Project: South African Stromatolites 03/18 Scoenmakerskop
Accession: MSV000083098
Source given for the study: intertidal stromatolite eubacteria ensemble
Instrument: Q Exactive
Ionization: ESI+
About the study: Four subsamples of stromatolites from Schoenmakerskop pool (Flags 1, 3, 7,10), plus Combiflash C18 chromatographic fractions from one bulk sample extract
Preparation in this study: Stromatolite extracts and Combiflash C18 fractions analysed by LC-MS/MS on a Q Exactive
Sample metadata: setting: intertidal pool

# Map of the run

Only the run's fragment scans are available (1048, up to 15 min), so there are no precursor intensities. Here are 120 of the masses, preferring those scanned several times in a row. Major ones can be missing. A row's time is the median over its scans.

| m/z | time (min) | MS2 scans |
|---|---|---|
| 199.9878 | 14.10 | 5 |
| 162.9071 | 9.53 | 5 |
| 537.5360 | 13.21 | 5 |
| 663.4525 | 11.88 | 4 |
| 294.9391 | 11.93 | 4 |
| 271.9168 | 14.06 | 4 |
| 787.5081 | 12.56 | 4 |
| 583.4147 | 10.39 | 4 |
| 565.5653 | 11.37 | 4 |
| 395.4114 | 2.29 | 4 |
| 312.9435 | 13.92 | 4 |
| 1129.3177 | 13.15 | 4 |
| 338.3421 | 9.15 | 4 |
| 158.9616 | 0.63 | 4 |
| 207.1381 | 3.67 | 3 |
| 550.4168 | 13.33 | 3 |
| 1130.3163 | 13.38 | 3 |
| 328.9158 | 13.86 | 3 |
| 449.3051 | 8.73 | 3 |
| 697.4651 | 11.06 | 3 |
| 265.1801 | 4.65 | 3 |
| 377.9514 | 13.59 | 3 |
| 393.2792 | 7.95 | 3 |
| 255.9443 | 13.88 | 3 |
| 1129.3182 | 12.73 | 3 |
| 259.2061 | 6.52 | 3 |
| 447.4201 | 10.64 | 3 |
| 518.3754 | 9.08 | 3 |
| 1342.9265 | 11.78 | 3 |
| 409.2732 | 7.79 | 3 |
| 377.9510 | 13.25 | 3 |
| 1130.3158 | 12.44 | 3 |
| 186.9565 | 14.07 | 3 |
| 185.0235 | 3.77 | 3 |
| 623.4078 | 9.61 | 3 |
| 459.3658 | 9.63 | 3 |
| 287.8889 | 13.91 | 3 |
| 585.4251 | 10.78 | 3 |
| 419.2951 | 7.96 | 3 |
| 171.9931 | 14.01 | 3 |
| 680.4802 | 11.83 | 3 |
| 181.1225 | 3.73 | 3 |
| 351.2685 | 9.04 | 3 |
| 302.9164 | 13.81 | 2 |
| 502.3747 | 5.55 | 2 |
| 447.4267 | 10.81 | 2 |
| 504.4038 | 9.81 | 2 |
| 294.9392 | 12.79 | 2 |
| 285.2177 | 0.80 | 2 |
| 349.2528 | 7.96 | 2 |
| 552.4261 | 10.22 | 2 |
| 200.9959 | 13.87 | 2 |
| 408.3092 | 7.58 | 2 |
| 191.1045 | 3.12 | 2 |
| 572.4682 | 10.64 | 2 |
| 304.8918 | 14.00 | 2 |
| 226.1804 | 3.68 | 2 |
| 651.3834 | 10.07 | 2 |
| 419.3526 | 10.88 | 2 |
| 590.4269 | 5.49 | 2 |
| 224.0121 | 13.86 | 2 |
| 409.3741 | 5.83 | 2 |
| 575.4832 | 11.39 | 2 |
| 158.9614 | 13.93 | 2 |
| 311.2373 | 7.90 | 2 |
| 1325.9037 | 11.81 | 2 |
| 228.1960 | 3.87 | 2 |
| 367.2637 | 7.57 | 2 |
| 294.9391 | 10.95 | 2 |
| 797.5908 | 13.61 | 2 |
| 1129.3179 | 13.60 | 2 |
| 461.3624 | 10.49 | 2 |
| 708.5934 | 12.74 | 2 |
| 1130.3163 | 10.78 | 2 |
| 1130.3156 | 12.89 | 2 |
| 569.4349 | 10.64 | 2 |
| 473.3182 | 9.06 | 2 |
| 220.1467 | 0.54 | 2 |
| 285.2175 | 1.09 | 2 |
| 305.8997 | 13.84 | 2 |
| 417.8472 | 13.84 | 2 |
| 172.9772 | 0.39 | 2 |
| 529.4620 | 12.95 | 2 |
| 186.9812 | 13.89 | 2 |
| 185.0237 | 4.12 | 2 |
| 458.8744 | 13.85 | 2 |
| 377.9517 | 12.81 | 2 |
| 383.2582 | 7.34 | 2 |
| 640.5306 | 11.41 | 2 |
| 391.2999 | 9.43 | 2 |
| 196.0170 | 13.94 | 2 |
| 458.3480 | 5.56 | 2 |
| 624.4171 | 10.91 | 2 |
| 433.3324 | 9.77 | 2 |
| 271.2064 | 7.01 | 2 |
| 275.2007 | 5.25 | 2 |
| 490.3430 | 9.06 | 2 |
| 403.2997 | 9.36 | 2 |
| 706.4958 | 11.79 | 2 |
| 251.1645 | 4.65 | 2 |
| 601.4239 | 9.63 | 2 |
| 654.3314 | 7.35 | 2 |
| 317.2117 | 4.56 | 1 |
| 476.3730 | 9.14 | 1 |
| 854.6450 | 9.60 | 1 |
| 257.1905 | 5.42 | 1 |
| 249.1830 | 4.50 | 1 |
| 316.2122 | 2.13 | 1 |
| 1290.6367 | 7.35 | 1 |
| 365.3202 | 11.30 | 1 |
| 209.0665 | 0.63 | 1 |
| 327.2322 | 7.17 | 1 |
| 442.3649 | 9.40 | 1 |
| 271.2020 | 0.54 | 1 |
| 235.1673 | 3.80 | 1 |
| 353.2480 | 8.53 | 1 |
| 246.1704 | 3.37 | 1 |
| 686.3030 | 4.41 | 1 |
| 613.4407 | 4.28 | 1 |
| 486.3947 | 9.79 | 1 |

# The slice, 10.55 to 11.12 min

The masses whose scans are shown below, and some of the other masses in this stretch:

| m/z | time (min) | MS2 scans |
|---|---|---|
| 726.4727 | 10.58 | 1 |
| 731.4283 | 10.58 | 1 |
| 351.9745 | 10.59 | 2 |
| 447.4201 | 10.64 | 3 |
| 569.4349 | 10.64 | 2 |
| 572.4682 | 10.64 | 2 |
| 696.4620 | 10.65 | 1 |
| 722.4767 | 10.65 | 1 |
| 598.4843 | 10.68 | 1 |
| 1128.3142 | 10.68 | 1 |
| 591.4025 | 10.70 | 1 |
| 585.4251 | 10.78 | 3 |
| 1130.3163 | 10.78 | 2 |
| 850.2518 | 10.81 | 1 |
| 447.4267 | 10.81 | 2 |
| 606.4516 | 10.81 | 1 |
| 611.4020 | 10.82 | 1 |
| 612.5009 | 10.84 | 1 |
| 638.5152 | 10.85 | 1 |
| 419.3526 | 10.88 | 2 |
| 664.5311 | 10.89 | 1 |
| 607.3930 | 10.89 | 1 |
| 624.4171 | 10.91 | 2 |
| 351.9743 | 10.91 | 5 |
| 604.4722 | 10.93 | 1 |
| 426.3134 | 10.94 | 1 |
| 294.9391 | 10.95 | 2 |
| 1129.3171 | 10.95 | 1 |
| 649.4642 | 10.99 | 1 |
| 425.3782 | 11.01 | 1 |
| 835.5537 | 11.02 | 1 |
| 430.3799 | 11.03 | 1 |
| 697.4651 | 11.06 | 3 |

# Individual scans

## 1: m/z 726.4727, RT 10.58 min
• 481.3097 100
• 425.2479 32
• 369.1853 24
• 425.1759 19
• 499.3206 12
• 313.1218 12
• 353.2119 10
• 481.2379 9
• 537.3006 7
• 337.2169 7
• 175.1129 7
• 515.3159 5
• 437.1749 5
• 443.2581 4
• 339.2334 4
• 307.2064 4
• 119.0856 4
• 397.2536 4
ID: Candidate ion formulas, none certain: C46H64NO6+ 0.25. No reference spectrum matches.

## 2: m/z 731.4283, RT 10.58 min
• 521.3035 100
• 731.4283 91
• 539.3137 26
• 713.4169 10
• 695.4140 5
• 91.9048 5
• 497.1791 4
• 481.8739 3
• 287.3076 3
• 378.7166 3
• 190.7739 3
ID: Precursor loses H2O to 713.4169. Candidate ion formulas, none certain: C41H64O9P+ 0.57. If right, neutral C41H63O9P, [M+H]+. If C41H64O9P+: fragment formulas: 713.4169 C41H62O8P+, 539.3137 C29H48O7P+, 521.3035 C29H46O6P+. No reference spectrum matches.

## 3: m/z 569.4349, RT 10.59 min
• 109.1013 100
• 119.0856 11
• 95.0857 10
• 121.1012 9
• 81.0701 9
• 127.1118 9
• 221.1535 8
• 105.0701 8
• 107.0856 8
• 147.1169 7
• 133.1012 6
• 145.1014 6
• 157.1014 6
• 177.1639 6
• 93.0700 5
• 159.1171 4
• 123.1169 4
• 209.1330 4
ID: Ion formula C40H57O2+; adduct and structure open. Confidence 1.00.
Annotated peaks: 81.0701 C6H9+; 93.0700 C7H9+; 95.0857 C7H11+; 105.0701 C8H9+; 107.0856 C8H11+; 109.1013 C8H13+; 119.0856 C9H11+; 121.1012 C9H13+; 123.1169 C9H15+; 127.1118 C8H15O+; 133.1012 C10H13+; 145.1014 C11H13+; 147.1169 C11H15+; 157.1014 C12H13+; 159.1171 C12H15+; 177.1639 C13H21+; 221.1535 C14H21O2+

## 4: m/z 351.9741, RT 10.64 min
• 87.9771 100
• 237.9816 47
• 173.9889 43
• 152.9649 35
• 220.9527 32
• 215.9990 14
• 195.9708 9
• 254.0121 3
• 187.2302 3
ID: Reads as inorganic or metal-containing ion. Confidence 0.80.

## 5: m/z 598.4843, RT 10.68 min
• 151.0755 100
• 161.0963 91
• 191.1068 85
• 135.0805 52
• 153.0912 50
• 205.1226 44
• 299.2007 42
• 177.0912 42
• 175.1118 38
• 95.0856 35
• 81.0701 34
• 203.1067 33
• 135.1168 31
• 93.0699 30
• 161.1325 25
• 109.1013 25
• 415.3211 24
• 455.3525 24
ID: Best ion formula, uncertain: C38H64NO4+. Confidence 0.73.
Annotated peaks: 81.0701 C6H9+; 93.0699 C7H9+; 95.0856 C7H11+; 109.1013 C8H13+; 135.0805 C9H11O+; 135.1168 C10H15+; 151.0755 C9H11O2+; 153.0912 C9H13O2+; 161.0963 C11H13O+; 161.1325 C12H17+; 175.1118 C12H15O+; 177.0912 C11H13O2+; 191.1068 C12H15O2+; 203.1067 C13H15O2+; 205.1226 C13H17O2+; 299.2007 C20H27O2+; 415.3211 C27H43O3+ (C11H21NO lost); 455.3525 C30H47O3+ (C8H17NO lost)

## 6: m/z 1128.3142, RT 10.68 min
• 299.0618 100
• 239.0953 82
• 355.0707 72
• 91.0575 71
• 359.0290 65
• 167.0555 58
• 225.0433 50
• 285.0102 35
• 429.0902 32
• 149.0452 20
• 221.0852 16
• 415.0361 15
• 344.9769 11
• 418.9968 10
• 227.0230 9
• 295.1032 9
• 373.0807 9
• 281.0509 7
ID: Reads as siloxane background ion. Confidence 0.95.

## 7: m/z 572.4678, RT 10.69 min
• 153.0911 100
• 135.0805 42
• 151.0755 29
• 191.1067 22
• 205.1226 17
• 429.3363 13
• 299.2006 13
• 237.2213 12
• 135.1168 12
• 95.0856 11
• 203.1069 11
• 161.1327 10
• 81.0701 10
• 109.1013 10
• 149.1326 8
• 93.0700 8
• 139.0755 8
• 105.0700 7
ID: Likely formula C36H58O4 ([M+NH4]+, ion C36H62NO4+). Confidence 0.83.
Annotated peaks: 81.0701 C6H9+; 93.0700 C7H9+; 95.0856 C7H11+; 105.0700 C8H9+; 109.1013 C8H13+; 135.0805 C9H11O+; 135.1168 C10H15+; 139.0755 C8H11O2+; 149.1326 C11H17+; 151.0755 C9H11O2+; 153.0911 C9H13O2+; 161.1327 C12H17+; 191.1067 C12H15O2+; 203.1069 C13H15O2+; 205.1226 C13H17O2+; 237.2213 C16H29O+; 299.2006 C20H27O2+; 429.3363 C28H45O3+ (C8H17NO lost)

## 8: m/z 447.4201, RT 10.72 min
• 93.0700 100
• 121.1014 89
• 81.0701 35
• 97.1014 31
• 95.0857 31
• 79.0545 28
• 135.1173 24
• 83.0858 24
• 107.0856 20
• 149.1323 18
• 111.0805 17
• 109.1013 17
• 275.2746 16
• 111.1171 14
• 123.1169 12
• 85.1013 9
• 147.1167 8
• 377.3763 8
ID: Best ion formula, uncertain: C30H55O2+. Confidence 0.77.
Annotated peaks: 79.0545 C6H7+; 81.0701 C6H9+; 83.0858 C6H11+; 85.1013 C6H13+; 93.0700 C7H9+; 95.0857 C7H11+; 97.1014 C7H13+; 107.0856 C8H11+; 109.1013 C8H13+; 111.0805 C7H11O+; 111.1171 C8H15+; 121.1014 C9H13+; 123.1169 C9H15+; 135.1173 C10H15+; 147.1167 C11H15+; 149.1323 C11H17+; 275.2746 C20H35+ (C10H20O2 lost)

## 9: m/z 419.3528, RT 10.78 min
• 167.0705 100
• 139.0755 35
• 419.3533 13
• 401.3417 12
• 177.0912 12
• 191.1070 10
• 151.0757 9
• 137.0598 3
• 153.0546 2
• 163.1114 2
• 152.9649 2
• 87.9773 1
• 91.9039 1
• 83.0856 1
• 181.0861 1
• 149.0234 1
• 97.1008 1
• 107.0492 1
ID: Ion formula C27H47O3+; adduct and structure open. Confidence 0.99.
Annotated peaks: 139.0755 C8H11O2+; 151.0757 C9H11O2+; 167.0705 C9H11O3+; 177.0912 C11H13O2+; 191.1070 C12H15O2+; 401.3417 C27H45O2+ (H2O lost); 419.3533 C27H47O3+ (precursor)

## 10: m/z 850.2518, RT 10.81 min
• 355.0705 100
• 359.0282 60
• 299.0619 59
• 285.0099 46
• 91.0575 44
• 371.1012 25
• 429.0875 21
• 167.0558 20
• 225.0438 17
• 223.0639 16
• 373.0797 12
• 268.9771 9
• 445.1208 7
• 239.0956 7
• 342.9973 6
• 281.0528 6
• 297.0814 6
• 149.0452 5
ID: Reads as siloxane background ion. Confidence 0.95.

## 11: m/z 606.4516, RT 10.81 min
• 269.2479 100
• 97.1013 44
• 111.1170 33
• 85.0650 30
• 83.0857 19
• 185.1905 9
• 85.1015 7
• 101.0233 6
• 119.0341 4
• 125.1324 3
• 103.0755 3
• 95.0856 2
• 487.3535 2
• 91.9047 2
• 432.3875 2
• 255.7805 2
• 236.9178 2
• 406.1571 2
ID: Fragments with one fitting formula: 111.1170 C8H15+, 101.0233 C4H5O3+, 97.1013 C7H13+, 85.1015 C6H13+, 85.0650 C5H9O+, 83.0857 C6H11+. Candidate ion formulas, none certain: C32H65NO7P+ 0.43; C39H60NO4+ 0.32. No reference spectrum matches.

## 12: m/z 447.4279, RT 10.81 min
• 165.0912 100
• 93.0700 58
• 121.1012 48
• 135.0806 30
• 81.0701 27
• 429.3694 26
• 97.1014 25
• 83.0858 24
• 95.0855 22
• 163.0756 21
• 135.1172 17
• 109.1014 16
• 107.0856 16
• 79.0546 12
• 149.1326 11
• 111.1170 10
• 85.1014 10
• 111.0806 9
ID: Fragments with one fitting formula: 149.1326 C11H17+, 135.1172 C10H15+, 135.0806 C9H11O+, 121.1012 C9H13+, 111.1170 C8H15+, 111.0806 C7H11O+, 109.1014 C8H13+, 107.0856 C8H11+, 97.1014 C7H13+, 95.0855 C7H11+, 93.0700 C7H9+, 85.1014 C6H13+, 83.0858 C6H11+, 81.0701 C6H9+, 79.0546 C6H7+. No formula scored well. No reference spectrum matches.

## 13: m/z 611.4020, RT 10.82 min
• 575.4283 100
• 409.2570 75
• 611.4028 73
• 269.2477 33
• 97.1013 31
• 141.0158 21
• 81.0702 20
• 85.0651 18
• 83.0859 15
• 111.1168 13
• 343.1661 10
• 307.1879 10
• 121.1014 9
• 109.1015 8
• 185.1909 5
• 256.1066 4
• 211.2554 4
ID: Fragments with one fitting formula: 121.1014 C9H13+, 111.1168 C8H15+, 109.1015 C8H13+, 97.1013 C7H13+, 85.0651 C5H9O+, 83.0859 C6H11+, 81.0702 C6H9+. No formula scored well. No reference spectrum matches.

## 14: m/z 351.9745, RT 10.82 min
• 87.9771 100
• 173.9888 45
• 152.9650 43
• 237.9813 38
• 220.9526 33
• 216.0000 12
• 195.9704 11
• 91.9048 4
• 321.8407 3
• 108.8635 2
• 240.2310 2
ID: Reads as inorganic or metal-containing ion. Confidence 0.80.

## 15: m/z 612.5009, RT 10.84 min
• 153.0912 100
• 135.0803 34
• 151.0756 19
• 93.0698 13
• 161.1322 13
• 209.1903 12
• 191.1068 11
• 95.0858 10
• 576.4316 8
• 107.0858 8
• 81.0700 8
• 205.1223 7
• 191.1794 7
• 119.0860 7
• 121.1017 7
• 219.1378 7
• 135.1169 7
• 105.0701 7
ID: Candidate ion formulas, none certain: C39H66NO4+ 0.50. If right, neutral C39H62O4, [M+NH4]+. If C39H66NO4+: fragments: 219.1378 C14H19O2+, 209.1903 C14H25O+, 205.1223 C13H17O2+, 191.1794 C14H23+, 191.1068 C12H15O2+, 161.1322 C12H17+, 153.0912 C9H13O2+, 151.0756 C9H11O2+, 135.1169 C10H15+, 135.0803 C9H11O+, 121.1017 C9H13+, 119.0860 C9H11+, 107.0858 C8H11+, 105.0701 C8H9+, 95.0858 C7H11+, 93.0698 C7H9+, 81.0700 C6H9+. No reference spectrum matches.

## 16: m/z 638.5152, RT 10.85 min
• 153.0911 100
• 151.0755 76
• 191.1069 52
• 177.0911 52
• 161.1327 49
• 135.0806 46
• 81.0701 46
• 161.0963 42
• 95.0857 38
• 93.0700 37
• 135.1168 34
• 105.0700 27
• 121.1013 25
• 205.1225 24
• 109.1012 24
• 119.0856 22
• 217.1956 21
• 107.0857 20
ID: Best ion formula, uncertain: C41H68NO4+. Confidence 0.73.
Annotated peaks: 81.0701 C6H9+; 93.0700 C7H9+; 95.0857 C7H11+; 105.0700 C8H9+; 107.0857 C8H11+; 109.1012 C8H13+; 119.0856 C9H11+; 121.1013 C9H13+; 135.0806 C9H11O+; 135.1168 C10H15+; 151.0755 C9H11O2+; 153.0911 C9H13O2+; 161.0963 C11H13O+; 161.1327 C12H17+; 177.0911 C11H13O2+; 191.1069 C12H15O2+; 205.1225 C13H17O2+; 217.1956 C16H25+

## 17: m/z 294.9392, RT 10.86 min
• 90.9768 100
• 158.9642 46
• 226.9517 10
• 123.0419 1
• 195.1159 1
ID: Reads as salt cluster ion. Confidence 0.80.

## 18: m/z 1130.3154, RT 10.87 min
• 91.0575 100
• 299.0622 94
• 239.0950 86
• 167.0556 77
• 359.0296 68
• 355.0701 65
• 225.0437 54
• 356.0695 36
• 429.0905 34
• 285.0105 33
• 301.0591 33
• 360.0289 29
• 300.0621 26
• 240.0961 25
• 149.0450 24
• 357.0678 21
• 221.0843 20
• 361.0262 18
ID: Reads as siloxane background ion. Confidence 0.95.

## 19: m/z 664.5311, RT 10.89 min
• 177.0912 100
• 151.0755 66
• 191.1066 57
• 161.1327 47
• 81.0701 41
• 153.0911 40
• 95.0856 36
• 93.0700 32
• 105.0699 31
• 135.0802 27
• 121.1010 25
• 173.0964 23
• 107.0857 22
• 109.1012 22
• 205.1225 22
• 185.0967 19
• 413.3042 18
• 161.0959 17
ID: Candidate ion formulas, none certain: C43H70NO4+ 0.75. If C43H70NO4+: peaks explained: 413.3042 C27H41O3+, 205.1225 C13H17O2+, 191.1066 C12H15O2+, 185.0967 C13H13O+, 177.0912 C11H13O2+, 173.0964 C12H13O+, 161.1327 C12H17+, 161.0959 C11H13O+, 153.0911 C9H13O2+, 151.0755 C9H11O2+, 135.0802 C9H11O+, 121.1010 C9H13+, 109.1012 C8H13+, 107.0857 C8H11+, 105.0699 C8H9+, 95.0856 C7H11+, 93.0700 C7H9+, 81.0701 C6H9+. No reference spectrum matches.

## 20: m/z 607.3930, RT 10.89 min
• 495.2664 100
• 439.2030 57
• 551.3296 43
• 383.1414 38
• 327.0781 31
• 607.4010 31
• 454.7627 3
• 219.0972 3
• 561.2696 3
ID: Likely formula C38H55O4P ([M+H]+, ion C38H56O4P+). Confidence 0.86.
Annotated peaks: 327.0781 C18H16O4P+; 383.1414 C22H24O4P+; 439.2030 C26H32O4P+ (C12H24 lost); 495.2664 C30H40O4P+ (C8H16 lost); 551.3296 C34H48O4P+ (C4H8 lost)
Possible structures for C38H55O4P [M+H]+ (probability): CC(C)(C)c1ccc(OP(=O)(Oc2ccc(C(C)(C)C)cc2C(C)(C)C)Oc2ccc(C(C)(C)C)cc2C(C)(C)C)cc1 (in silico), p=0.16; (2-tert-butylphenyl) bis(2,4-ditert-butylphenyl) phosphate, CC(C)(C)c1ccc(OP(=O)(Oc2ccccc2C(C)(C)C)Oc2ccc(C(C)(C)C)cc2C(C)(C)C)c(C(C)(C)C)c1, p=0.04; not listed, p=0.80

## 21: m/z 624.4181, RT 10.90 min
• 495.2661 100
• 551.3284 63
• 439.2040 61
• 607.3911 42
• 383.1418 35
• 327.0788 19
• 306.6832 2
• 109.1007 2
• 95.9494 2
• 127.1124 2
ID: Appears at about the same time as scan 20, and together they fit one molecule, C38H55O4P, as [M+H]+ there and [M+NH4]+ here. That would make the ion C38H59NO4P+.
Annotated peaks: 327.0788 C18H16O4P+; 383.1418 C22H24O4P+; 439.2040 C26H32O4P+ (C12H27N lost); 495.2661 C30H40O4P+ (C8H19N lost); 551.3284 C34H48O4P+ (C4H11N lost); 607.3911 C38H56O4P+ (NH3 lost)
Possible structures for C38H55O4P [M+NH4]+ (probability): CC(C)(C)c1ccc(OP(=O)(Oc2ccc(C(C)(C)C)cc2C(C)(C)C)Oc2ccc(C(C)(C)C)cc2C(C)(C)C)cc1 (in silico), p=0.17; not listed, p=0.83

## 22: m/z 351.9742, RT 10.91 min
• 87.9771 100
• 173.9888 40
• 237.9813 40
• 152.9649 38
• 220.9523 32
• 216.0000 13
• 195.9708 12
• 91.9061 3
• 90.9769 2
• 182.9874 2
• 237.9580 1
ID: Reads as inorganic or metal-containing ion. Confidence 0.80.

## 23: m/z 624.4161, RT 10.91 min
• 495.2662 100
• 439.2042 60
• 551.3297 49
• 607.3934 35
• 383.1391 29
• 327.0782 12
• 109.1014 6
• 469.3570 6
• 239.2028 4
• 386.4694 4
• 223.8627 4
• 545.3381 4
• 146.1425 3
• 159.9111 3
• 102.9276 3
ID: Comes out with scan 20, and together they fit one molecule, C38H55O4P, as [M+H]+ there and [M+NH4]+ here. So this ion is probably C38H59NO4P+.
Annotated peaks: 109.1014 C8H13+; 327.0782 C18H16O4P+; 439.2042 C26H32O4P+ (C12H27N lost); 495.2662 C30H40O4P+ (C8H19N lost); 551.3297 C34H48O4P+ (C4H11N lost); 607.3934 C38H56O4P+ (NH3 lost)
Possible structures for C38H55O4P [M+NH4]+ (probability): CC(C)(C)c1ccc(OP(=O)(Oc2ccc(C(C)(C)C)cc2C(C)(C)C)Oc2ccc(C(C)(C)C)cc2C(C)(C)C)cc1 (in silico), p=0.15; not listed, p=0.85

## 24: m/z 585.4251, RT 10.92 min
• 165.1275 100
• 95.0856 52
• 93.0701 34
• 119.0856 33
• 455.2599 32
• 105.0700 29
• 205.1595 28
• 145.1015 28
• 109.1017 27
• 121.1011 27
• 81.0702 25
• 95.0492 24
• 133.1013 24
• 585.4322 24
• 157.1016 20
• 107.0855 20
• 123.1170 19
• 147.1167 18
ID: Fragments with one fitting formula: 165.1275 C11H17O+, 157.1016 C12H13+, 147.1167 C11H15+, 145.1015 C11H13+, 133.1013 C10H13+, 123.1170 C9H15+, 121.1011 C9H13+, 119.0856 C9H11+, 109.1017 C8H13+, 107.0855 C8H11+, 105.0700 C8H9+, 95.0856 C7H11+, 95.0492 C6H7O+, 93.0701 C7H9+, 81.0702 C6H9+. No formula scored well. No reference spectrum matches.

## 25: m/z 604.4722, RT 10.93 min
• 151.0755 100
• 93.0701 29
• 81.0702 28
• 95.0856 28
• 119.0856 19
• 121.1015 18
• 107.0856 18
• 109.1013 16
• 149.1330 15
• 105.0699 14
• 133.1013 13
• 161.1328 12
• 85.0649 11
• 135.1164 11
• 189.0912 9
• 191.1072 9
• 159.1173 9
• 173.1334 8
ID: Candidate ion formulas, none certain: C40H62NO3+ 0.55. If C40H62NO3+: assigned product ions: 191.1072 C12H15O2+, 189.0912 C12H13O2+, 173.1334 C13H17+, 161.1328 C12H17+, 159.1173 C12H15+, 151.0755 C9H11O2+, 149.1330 C11H17+, 135.1164 C10H15+, 133.1013 C10H13+, 121.1015 C9H13+, 119.0856 C9H11+, 109.1013 C8H13+, 107.0856 C8H11+, 105.0699 C8H9+, 95.0856 C7H11+, 93.0701 C7H9+, 85.0649 C5H9O+, 81.0702 C6H9+. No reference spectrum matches.

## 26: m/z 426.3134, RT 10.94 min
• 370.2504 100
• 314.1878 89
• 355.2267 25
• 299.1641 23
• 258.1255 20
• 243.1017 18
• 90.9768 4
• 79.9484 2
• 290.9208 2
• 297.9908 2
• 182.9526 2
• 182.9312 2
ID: Precursor loses C4H8 to 370.2504. Candidate ion formulas, none certain: C24H45NO3P+ 0.15. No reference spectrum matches.

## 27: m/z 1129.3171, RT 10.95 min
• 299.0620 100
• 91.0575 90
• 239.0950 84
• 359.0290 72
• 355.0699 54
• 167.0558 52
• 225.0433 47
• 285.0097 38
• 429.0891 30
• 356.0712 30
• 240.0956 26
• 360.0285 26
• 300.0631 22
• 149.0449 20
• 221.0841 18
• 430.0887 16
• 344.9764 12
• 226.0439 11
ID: Reads as siloxane background ion. Confidence 0.95.

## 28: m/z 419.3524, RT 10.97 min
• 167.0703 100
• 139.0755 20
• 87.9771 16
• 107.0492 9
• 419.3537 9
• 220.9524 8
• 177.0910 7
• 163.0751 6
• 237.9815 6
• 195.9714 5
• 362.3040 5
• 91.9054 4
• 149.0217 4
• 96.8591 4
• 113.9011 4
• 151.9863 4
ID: Best ion formula, uncertain: C27H47O3+. Confidence 0.75.
Annotated peaks: 107.0492 C7H7O+; 139.0755 C8H11O2+; 163.0751 C10H11O2+; 167.0703 C9H11O3+; 177.0910 C11H13O2+; 419.3537 C27H47O3+ (precursor)
Possible structures for C27H46O3 [M+H]+ (probability): octadecyl 3-(4-hydroxyphenyl)propanoate, CCCCCCCCCCCCCCCCCCOC(=O)CCc1ccc(O)cc1, p=0.22; 1-(3,5-dihydroxyphenyl)henicosan-2-one, CCCCCCCCCCCCCCCCCCCC(=O)Cc1cc(O)cc(O)c1, p=0.05; octadecyl 3-(2-hydroxyphenyl)propanoate, CCCCCCCCCCCCCCCCCCOC(=O)CCc1ccccc1O, p=0.05; 3-(4-octadecoxyphenyl)propanoic acid, CCCCCCCCCCCCCCCCCCOc1ccc(CCC(=O)O)cc1, p=0.04; ethyl 4-octadecoxybenzoate, CCCCCCCCCCCCCCCCCCOc1ccc(C(=O)OCC)cc1, p=0.04; not listed, p=0.60

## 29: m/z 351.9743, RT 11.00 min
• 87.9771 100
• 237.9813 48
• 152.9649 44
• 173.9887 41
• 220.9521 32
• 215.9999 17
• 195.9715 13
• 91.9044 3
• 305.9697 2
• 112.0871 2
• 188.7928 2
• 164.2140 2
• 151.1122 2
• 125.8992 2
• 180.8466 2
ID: Reads as inorganic or metal-containing ion. Confidence 0.80.

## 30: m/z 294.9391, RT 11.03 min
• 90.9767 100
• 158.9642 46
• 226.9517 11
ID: Reads as salt cluster ion. Confidence 0.80.

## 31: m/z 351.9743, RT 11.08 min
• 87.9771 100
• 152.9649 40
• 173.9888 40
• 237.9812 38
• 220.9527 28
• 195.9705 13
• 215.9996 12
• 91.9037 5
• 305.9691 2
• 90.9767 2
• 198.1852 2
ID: Reads as inorganic or metal-containing ion. Confidence 0.80.

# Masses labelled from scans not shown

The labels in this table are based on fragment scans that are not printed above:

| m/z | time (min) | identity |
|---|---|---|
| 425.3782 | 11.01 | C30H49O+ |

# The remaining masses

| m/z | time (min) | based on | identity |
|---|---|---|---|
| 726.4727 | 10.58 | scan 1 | unassigned |
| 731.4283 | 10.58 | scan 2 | unassigned |
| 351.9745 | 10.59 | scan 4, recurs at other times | probably an inorganic or metal-containing ion (perhaps background, or a peak's tail) |
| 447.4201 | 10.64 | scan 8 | tentatively C30H55O2+ |
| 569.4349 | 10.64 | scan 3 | C40H57O2+ |
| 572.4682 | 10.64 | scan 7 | probably C36H58O4 [M+NH4]+ |
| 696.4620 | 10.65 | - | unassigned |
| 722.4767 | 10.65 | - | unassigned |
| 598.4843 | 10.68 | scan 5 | tentatively C38H64NO4+ |
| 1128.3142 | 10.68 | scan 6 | probably a siloxane background ion |
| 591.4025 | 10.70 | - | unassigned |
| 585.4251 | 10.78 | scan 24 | unassigned |
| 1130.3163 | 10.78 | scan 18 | probably a siloxane background ion |
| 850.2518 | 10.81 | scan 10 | probably a siloxane background ion |
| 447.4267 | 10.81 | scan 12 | unassigned |
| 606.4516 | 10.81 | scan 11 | unassigned |
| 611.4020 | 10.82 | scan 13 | unassigned |
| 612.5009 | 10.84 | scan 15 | unassigned |
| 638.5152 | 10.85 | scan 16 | tentatively C41H68NO4+ |
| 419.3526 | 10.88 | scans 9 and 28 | C27H47O3+ |
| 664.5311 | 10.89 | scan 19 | unassigned |
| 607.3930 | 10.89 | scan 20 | probably C38H55O4P [M+H]+ |
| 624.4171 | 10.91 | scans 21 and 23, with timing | probably [M+NH4]+ of the molecule that gives 607.3930 (C38H55O4P) |
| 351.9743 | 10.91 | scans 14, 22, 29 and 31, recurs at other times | probably an inorganic or metal-containing ion (perhaps background, or a peak's tail) |
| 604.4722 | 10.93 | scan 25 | unassigned |
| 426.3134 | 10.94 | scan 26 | unassigned |
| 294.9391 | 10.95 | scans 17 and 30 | probably a salt cluster ion |
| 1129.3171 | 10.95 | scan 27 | probably a siloxane background ion |
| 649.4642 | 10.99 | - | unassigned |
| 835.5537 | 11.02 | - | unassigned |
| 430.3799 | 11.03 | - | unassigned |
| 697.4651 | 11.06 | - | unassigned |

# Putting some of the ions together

- At 10.89 min, 2 masses probably come from one molecule, C38H55O4P: 607.3930 [M+H]+ and 624.4171 [M+NH4]+.